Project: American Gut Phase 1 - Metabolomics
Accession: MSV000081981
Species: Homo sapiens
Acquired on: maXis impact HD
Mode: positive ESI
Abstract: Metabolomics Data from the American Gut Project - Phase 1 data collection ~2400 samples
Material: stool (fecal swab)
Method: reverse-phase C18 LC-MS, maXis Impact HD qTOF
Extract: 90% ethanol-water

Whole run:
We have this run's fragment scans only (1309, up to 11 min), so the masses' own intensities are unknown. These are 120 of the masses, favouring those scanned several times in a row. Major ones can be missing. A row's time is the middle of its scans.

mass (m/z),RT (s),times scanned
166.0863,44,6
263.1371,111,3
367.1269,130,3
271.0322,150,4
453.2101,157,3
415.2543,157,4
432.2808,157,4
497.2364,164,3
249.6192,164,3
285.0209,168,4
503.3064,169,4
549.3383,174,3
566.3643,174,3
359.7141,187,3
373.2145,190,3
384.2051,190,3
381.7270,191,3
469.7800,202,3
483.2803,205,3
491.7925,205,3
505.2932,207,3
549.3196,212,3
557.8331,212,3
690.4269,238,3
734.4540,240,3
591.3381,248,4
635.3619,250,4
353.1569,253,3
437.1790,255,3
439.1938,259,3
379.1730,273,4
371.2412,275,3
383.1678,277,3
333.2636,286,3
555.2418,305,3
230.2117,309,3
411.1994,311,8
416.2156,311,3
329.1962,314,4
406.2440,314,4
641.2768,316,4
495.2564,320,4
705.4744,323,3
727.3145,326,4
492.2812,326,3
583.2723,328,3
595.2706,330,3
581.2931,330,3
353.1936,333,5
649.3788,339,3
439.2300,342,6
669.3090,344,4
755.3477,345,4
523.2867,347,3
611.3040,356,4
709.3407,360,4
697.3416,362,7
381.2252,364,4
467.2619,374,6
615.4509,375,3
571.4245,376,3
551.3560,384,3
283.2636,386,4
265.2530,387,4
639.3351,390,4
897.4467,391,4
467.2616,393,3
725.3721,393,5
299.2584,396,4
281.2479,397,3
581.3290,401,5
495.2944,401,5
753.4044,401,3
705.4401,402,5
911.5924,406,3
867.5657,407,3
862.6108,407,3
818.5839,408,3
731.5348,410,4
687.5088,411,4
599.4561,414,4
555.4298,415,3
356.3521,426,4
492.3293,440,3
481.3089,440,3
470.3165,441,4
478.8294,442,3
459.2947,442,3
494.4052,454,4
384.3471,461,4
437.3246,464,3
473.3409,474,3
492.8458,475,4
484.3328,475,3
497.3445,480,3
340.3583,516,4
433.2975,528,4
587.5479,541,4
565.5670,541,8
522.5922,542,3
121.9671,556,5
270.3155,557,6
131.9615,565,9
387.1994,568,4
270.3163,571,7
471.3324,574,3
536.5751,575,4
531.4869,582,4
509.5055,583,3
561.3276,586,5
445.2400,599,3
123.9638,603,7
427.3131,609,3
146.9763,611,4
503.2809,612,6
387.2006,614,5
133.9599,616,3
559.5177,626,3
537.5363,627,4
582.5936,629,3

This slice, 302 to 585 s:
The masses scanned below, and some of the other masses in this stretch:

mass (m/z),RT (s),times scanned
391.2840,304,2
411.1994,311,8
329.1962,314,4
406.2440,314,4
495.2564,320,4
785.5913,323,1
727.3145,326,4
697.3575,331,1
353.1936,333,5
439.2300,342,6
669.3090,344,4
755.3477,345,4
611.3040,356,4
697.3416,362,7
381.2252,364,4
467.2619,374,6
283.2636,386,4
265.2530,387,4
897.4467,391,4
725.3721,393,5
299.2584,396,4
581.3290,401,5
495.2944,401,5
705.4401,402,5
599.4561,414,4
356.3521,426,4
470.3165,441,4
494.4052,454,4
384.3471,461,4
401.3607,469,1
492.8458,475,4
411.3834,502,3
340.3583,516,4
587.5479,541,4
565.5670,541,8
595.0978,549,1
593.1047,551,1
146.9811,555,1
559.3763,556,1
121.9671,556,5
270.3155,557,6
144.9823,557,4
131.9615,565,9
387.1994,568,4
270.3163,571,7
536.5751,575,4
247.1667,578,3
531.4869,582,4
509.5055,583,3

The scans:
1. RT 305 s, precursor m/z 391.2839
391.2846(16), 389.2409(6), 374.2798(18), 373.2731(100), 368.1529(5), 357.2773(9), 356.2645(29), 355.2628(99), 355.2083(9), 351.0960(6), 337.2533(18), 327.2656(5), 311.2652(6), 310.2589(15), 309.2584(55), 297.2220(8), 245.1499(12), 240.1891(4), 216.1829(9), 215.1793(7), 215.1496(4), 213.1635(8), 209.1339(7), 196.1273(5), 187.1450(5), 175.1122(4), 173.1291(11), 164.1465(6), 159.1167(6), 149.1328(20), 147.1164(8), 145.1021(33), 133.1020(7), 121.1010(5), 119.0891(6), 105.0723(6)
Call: Formula C24H38O4, ion [M+H]+. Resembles 12-Ketolithocholic acid (CC(CCC(=O)O)C1CCC2C3CCC4CC(O)CCC4(C)C3CC(=O)C12C) but not peak for peak; possibly an isomer.
Peaks: 391.2846 C24H39O4+ precursor | 374.2798 C24H38O3+• | 373.2731 C24H37O3+ (H2O lost) | 355.2628 C24H35O2+ (2 H2O lost) | 337.2533 C24H33O+ (3 H2O lost) | 327.2656 C23H35O+ (CH2O2 + H2O lost) | 309.2584 C23H33+ | 215.1793 C16H23+ | 213.1635 C16H21+ | 149.1328 C11H17+

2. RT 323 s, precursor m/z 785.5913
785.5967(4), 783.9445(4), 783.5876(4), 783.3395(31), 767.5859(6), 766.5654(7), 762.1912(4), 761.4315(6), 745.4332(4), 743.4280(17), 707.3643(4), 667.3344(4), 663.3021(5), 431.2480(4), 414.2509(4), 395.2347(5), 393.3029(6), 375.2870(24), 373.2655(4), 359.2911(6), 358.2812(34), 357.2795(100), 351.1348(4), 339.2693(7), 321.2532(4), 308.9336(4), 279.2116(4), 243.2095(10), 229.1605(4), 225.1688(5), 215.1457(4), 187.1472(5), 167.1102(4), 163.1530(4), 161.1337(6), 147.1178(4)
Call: The ion is C48H81O8+. Confidence 0.99.
Peaks: 785.5967 C48H81O8+ precursor | 395.2347 C29H31O+ | 375.2870 C24H39O3+ | 357.2795 C24H37O2+ | 339.2693 C24H35O+ | 243.2095 C18H27+ | 187.1472 C14H19+

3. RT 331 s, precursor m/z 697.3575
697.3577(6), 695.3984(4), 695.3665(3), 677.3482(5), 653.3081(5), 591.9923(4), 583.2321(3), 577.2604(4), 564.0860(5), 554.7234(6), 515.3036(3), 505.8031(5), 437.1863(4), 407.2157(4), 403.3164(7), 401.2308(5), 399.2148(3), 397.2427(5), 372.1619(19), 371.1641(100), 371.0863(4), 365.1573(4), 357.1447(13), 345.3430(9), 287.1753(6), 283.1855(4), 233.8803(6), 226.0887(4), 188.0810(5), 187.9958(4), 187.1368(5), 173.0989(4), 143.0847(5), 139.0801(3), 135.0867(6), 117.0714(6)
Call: Ion C39H44F3N8O+; neutral C39H43F3N8O, RDBE 21; structure open.
Peaks: 697.3577 C39H44F3N8O+ precursor | 677.3482 C39H43F2N8O+ (HF lost) | 371.1641 C23H20FN4+ | 188.0810 C10H10N3O+ | 117.0714 C6H10FO+

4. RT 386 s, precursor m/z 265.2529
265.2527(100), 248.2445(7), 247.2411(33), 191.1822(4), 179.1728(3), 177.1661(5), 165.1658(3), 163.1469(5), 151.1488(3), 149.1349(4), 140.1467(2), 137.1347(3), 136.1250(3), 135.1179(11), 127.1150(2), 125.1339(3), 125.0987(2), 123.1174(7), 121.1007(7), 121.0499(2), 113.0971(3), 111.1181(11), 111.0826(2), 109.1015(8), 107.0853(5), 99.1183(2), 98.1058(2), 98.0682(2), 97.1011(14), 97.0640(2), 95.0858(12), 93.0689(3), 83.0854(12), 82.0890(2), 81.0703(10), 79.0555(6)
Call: The ion is C18H33O+. Confidence 1.00.
Peaks: 265.2527 C18H33O+ precursor | 247.2411 C18H31+ (H2O lost) | 163.1469 C12H19+ | 151.1488 C11H19+ | 123.1174 C9H15+ | 121.1007 C9H13+ | 109.1015 C8H13+ | 107.0853 C8H11+ | 97.1011 C7H13+ | 97.0640 C6H9O+ | 95.0858 C7H11+ | 93.0689 C7H9+ | 83.0854 C6H11+ | 81.0703 C6H9+

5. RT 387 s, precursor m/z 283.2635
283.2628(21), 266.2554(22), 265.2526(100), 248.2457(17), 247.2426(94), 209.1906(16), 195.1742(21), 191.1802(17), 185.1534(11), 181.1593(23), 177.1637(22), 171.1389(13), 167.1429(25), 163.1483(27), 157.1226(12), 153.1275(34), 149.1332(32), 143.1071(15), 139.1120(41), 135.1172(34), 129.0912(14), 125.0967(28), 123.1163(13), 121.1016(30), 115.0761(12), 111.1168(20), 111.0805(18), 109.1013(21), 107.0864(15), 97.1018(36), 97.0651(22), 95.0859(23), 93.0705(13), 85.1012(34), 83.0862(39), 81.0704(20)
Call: The ion is C18H35O2+. Confidence 1.00.
Peaks: 283.2628 C18H35O2+ precursor | 265.2526 C18H33O+ (H2O lost) | 247.2426 C18H31+ (2 H2O lost) | 209.1906 C14H25O+ (C4H10O lost) | 195.1742 C13H23O+ (C5H12O lost) | 185.1534 C11H21O2+ (C7H14 lost) | 181.1593 C12H21O+ | 167.1429 C11H19O+ | 157.1226 C9H17O2+ | 153.1275 C10H17O+ | 143.1071 C8H15O2+ | 139.1120 C9H15O+ | 135.1172 C10H15+ | 129.0912 C7H13O2+ | 125.0967 C8H13O+ | 123.1163 C9H15+ | 121.1016 C9H13+ | 115.0761 C6H11O2+ | 111.1168 C8H15+ | 111.0805 C7H11O+ | 109.1013 C8H13+ | 97.1018 C7H13+ | 97.0651 C6H9O+ | 95.0859 C7H11+ | 93.0705 C7H9+ | 85.1012 C6H13+ | 83.0862 C6H11+ | 81.0704 C6H9+

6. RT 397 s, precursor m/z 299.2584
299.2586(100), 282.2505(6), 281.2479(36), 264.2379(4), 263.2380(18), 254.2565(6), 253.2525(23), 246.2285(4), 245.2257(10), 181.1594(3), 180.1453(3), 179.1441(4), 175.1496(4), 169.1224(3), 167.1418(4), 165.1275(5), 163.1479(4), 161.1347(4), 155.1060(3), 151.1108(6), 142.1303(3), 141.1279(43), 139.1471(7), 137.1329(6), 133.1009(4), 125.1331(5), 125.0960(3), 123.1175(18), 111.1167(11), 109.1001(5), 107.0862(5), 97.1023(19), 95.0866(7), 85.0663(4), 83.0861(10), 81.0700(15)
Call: The ion is C18H35O3+. Confidence 1.00.
Peaks: 299.2586 C18H35O3+ precursor | 281.2479 C18H33O2+ (H2O lost) | 263.2380 C18H31O+ (2 H2O lost) | 253.2525 C17H33O+ (CH2O2 lost) | 245.2257 C18H29+ (3 H2O lost) | 181.1594 C12H21O+ | 169.1224 C10H17O2+ | 167.1418 C11H19O+ | 163.1479 C12H19+ | 155.1060 C9H15O2+ | 151.1108 C10H15O+ | 141.1279 C9H17O+ | 139.1471 C10H19+ | 137.1329 C10H17+ | 133.1009 C10H13+ | 125.1331 C9H17+ | 125.0960 C8H13O+ | 123.1175 C9H15+ | 111.1167 C8H15+ | 109.1001 C8H13+ | 107.0862 C8H11+ | 83.0861 C6H11+ | 81.0700 C6H9+

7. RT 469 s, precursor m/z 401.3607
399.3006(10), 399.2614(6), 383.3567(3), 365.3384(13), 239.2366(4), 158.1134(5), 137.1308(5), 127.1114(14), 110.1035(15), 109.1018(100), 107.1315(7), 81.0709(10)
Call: The ion is C24H49O4+. This ion alone may not settle the call. Confidence 0.94.
Peaks: 365.3384 C24H45O2+ (2 H2O lost) | 239.2366 C16H31O+ | 127.1114 C8H15O+ | 109.1018 C8H13+

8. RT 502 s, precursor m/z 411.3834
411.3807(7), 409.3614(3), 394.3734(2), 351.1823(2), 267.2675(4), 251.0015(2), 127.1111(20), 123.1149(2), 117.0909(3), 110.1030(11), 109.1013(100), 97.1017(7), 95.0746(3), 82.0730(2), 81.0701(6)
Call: The ion is C26H51O3+. Confidence 1.00. Class: Fatty Acyls.
Peaks: 411.3807 C26H51O3+ precursor | 267.2675 C18H35O+ | 127.1111 C8H15O+ | 109.1013 C8H13+ | 97.1017 C7H13+ | 81.0701 C6H9+

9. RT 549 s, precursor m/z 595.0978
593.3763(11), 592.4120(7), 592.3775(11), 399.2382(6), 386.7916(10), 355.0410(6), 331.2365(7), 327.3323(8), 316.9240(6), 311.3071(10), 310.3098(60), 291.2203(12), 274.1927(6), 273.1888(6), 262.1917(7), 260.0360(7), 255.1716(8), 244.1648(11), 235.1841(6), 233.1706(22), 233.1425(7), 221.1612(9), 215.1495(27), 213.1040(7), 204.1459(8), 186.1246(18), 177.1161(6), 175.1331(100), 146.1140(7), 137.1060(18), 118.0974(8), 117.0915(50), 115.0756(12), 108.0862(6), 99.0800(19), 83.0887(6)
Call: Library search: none. No formula scored well. Small ions: 117.0915 C6H13O2+, 115.0756 C6H11O2+.

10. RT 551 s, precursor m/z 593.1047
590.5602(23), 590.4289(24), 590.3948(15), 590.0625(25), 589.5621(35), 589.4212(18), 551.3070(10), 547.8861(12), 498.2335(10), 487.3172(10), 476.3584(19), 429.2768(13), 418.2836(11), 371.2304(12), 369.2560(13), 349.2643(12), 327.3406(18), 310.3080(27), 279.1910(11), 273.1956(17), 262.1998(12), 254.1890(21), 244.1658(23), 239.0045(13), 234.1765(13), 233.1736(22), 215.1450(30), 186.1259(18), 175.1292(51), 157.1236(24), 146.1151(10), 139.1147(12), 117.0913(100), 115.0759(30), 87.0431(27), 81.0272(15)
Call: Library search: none. No formula scored well. Small ions: 117.0913 C6H13O2+, 115.0759 C6H11O2+, 87.0431 C4H7O2+.

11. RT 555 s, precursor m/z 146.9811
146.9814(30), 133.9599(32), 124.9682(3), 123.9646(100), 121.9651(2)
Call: Reads as inorganic or metal-containing ion. Confidence 0.80.

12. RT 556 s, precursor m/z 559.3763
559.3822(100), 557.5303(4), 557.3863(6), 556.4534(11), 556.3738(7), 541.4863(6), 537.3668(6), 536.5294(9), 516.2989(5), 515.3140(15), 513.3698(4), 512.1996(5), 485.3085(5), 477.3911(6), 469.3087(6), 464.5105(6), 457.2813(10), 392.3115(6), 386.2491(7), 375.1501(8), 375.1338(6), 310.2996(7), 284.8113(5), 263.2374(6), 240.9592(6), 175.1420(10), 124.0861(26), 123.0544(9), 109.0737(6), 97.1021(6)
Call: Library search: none. No formula scored well. Mass differences fit CH2O2 to 513.3698. Small ions: 124.0861 C6H10N3+.

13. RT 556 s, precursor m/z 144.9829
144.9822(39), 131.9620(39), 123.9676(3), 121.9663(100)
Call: Reads as inorganic or metal-containing ion. Confidence 0.80.

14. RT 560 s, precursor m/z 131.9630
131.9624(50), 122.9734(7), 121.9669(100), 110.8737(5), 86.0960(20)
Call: Reads as inorganic or metal-containing ion. This scan alone may not settle the call. Confidence 0.75.

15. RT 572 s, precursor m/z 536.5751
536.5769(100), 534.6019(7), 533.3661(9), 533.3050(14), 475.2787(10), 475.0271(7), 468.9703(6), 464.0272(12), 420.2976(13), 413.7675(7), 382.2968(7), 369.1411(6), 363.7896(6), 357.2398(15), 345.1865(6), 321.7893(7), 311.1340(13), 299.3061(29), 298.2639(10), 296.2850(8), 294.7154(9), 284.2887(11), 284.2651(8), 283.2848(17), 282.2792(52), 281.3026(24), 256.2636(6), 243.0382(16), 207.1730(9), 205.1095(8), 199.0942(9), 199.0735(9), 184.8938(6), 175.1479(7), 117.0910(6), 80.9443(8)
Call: Best ion formula, uncertain: C36H74NO+.

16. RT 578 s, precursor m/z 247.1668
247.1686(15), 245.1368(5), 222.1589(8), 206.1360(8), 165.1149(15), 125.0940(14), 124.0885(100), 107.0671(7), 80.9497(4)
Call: The ion is C12H19N6+. This scan alone may not settle the call. Much of the strong signal is not assigned to this ion.

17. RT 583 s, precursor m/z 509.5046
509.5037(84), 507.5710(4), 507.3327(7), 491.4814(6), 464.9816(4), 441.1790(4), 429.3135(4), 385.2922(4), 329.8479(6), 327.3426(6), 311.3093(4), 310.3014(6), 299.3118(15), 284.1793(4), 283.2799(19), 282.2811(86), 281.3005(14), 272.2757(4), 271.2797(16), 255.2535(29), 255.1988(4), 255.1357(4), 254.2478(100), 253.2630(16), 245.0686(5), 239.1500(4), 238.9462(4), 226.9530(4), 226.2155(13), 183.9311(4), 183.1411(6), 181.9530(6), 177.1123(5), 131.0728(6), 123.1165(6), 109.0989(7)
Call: Best ion formula, uncertain: C32H65N2O2+.

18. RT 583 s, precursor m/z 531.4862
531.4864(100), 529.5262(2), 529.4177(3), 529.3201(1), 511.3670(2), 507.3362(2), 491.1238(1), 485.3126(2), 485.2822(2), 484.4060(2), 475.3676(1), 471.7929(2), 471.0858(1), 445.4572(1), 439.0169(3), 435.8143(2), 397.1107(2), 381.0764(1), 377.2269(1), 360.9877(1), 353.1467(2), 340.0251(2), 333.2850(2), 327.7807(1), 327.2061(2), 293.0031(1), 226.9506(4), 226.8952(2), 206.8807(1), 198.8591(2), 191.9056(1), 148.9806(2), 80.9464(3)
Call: The ion is C32H64N2NaO2+. This ion alone may not settle the call.

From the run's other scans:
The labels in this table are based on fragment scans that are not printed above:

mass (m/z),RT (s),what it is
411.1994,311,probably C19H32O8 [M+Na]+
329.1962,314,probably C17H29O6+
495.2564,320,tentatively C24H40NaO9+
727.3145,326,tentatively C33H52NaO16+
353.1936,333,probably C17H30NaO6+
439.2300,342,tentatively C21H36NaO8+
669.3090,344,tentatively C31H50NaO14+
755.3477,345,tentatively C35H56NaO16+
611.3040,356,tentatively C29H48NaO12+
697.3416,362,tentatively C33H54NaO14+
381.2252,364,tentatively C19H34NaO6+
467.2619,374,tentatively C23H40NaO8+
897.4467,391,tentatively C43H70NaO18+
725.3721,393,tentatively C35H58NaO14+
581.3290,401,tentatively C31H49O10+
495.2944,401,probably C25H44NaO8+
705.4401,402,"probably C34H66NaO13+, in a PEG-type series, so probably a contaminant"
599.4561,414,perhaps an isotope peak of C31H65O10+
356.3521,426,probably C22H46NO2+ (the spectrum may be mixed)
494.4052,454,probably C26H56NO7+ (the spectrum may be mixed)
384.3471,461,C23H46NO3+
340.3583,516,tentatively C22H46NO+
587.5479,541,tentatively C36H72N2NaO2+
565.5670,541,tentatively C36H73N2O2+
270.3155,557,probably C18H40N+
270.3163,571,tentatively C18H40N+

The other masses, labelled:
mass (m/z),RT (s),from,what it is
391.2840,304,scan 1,"tentatively 12-Ketolithocholic acid or an isomer, C24H38O4 [M+H]+"
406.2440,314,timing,probably [M+NH4]+ of the molecule that gives 411.1994 (C19H32O8)
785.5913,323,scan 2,C48H81O8+
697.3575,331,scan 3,C39H44F3N8O+
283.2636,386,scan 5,C18H35O2+
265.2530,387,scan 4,C18H33O+
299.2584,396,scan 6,C18H35O3+
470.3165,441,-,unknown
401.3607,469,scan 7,probably C24H49O4+
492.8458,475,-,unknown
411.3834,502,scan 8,C26H51O3+
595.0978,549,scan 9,unknown
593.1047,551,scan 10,unknown
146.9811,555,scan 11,probably an inorganic or metal-containing ion
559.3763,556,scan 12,unknown
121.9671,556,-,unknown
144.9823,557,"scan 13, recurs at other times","probably an inorganic or metal-containing ion (perhaps background, or a peak's tail)"
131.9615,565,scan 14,probably an inorganic or metal-containing ion
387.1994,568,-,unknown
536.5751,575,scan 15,tentatively C36H74NO+
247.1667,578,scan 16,probably C12H19N6+ (the spectrum may be mixed)
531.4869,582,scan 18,probably C32H64N2NaO2+
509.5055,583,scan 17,tentatively C32H65N2O2+

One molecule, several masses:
- At 311 s, 2 masses probably come from one molecule, C19H32O8: 411.1994 [M+Na]+ and 406.2440 [M+NH4]+.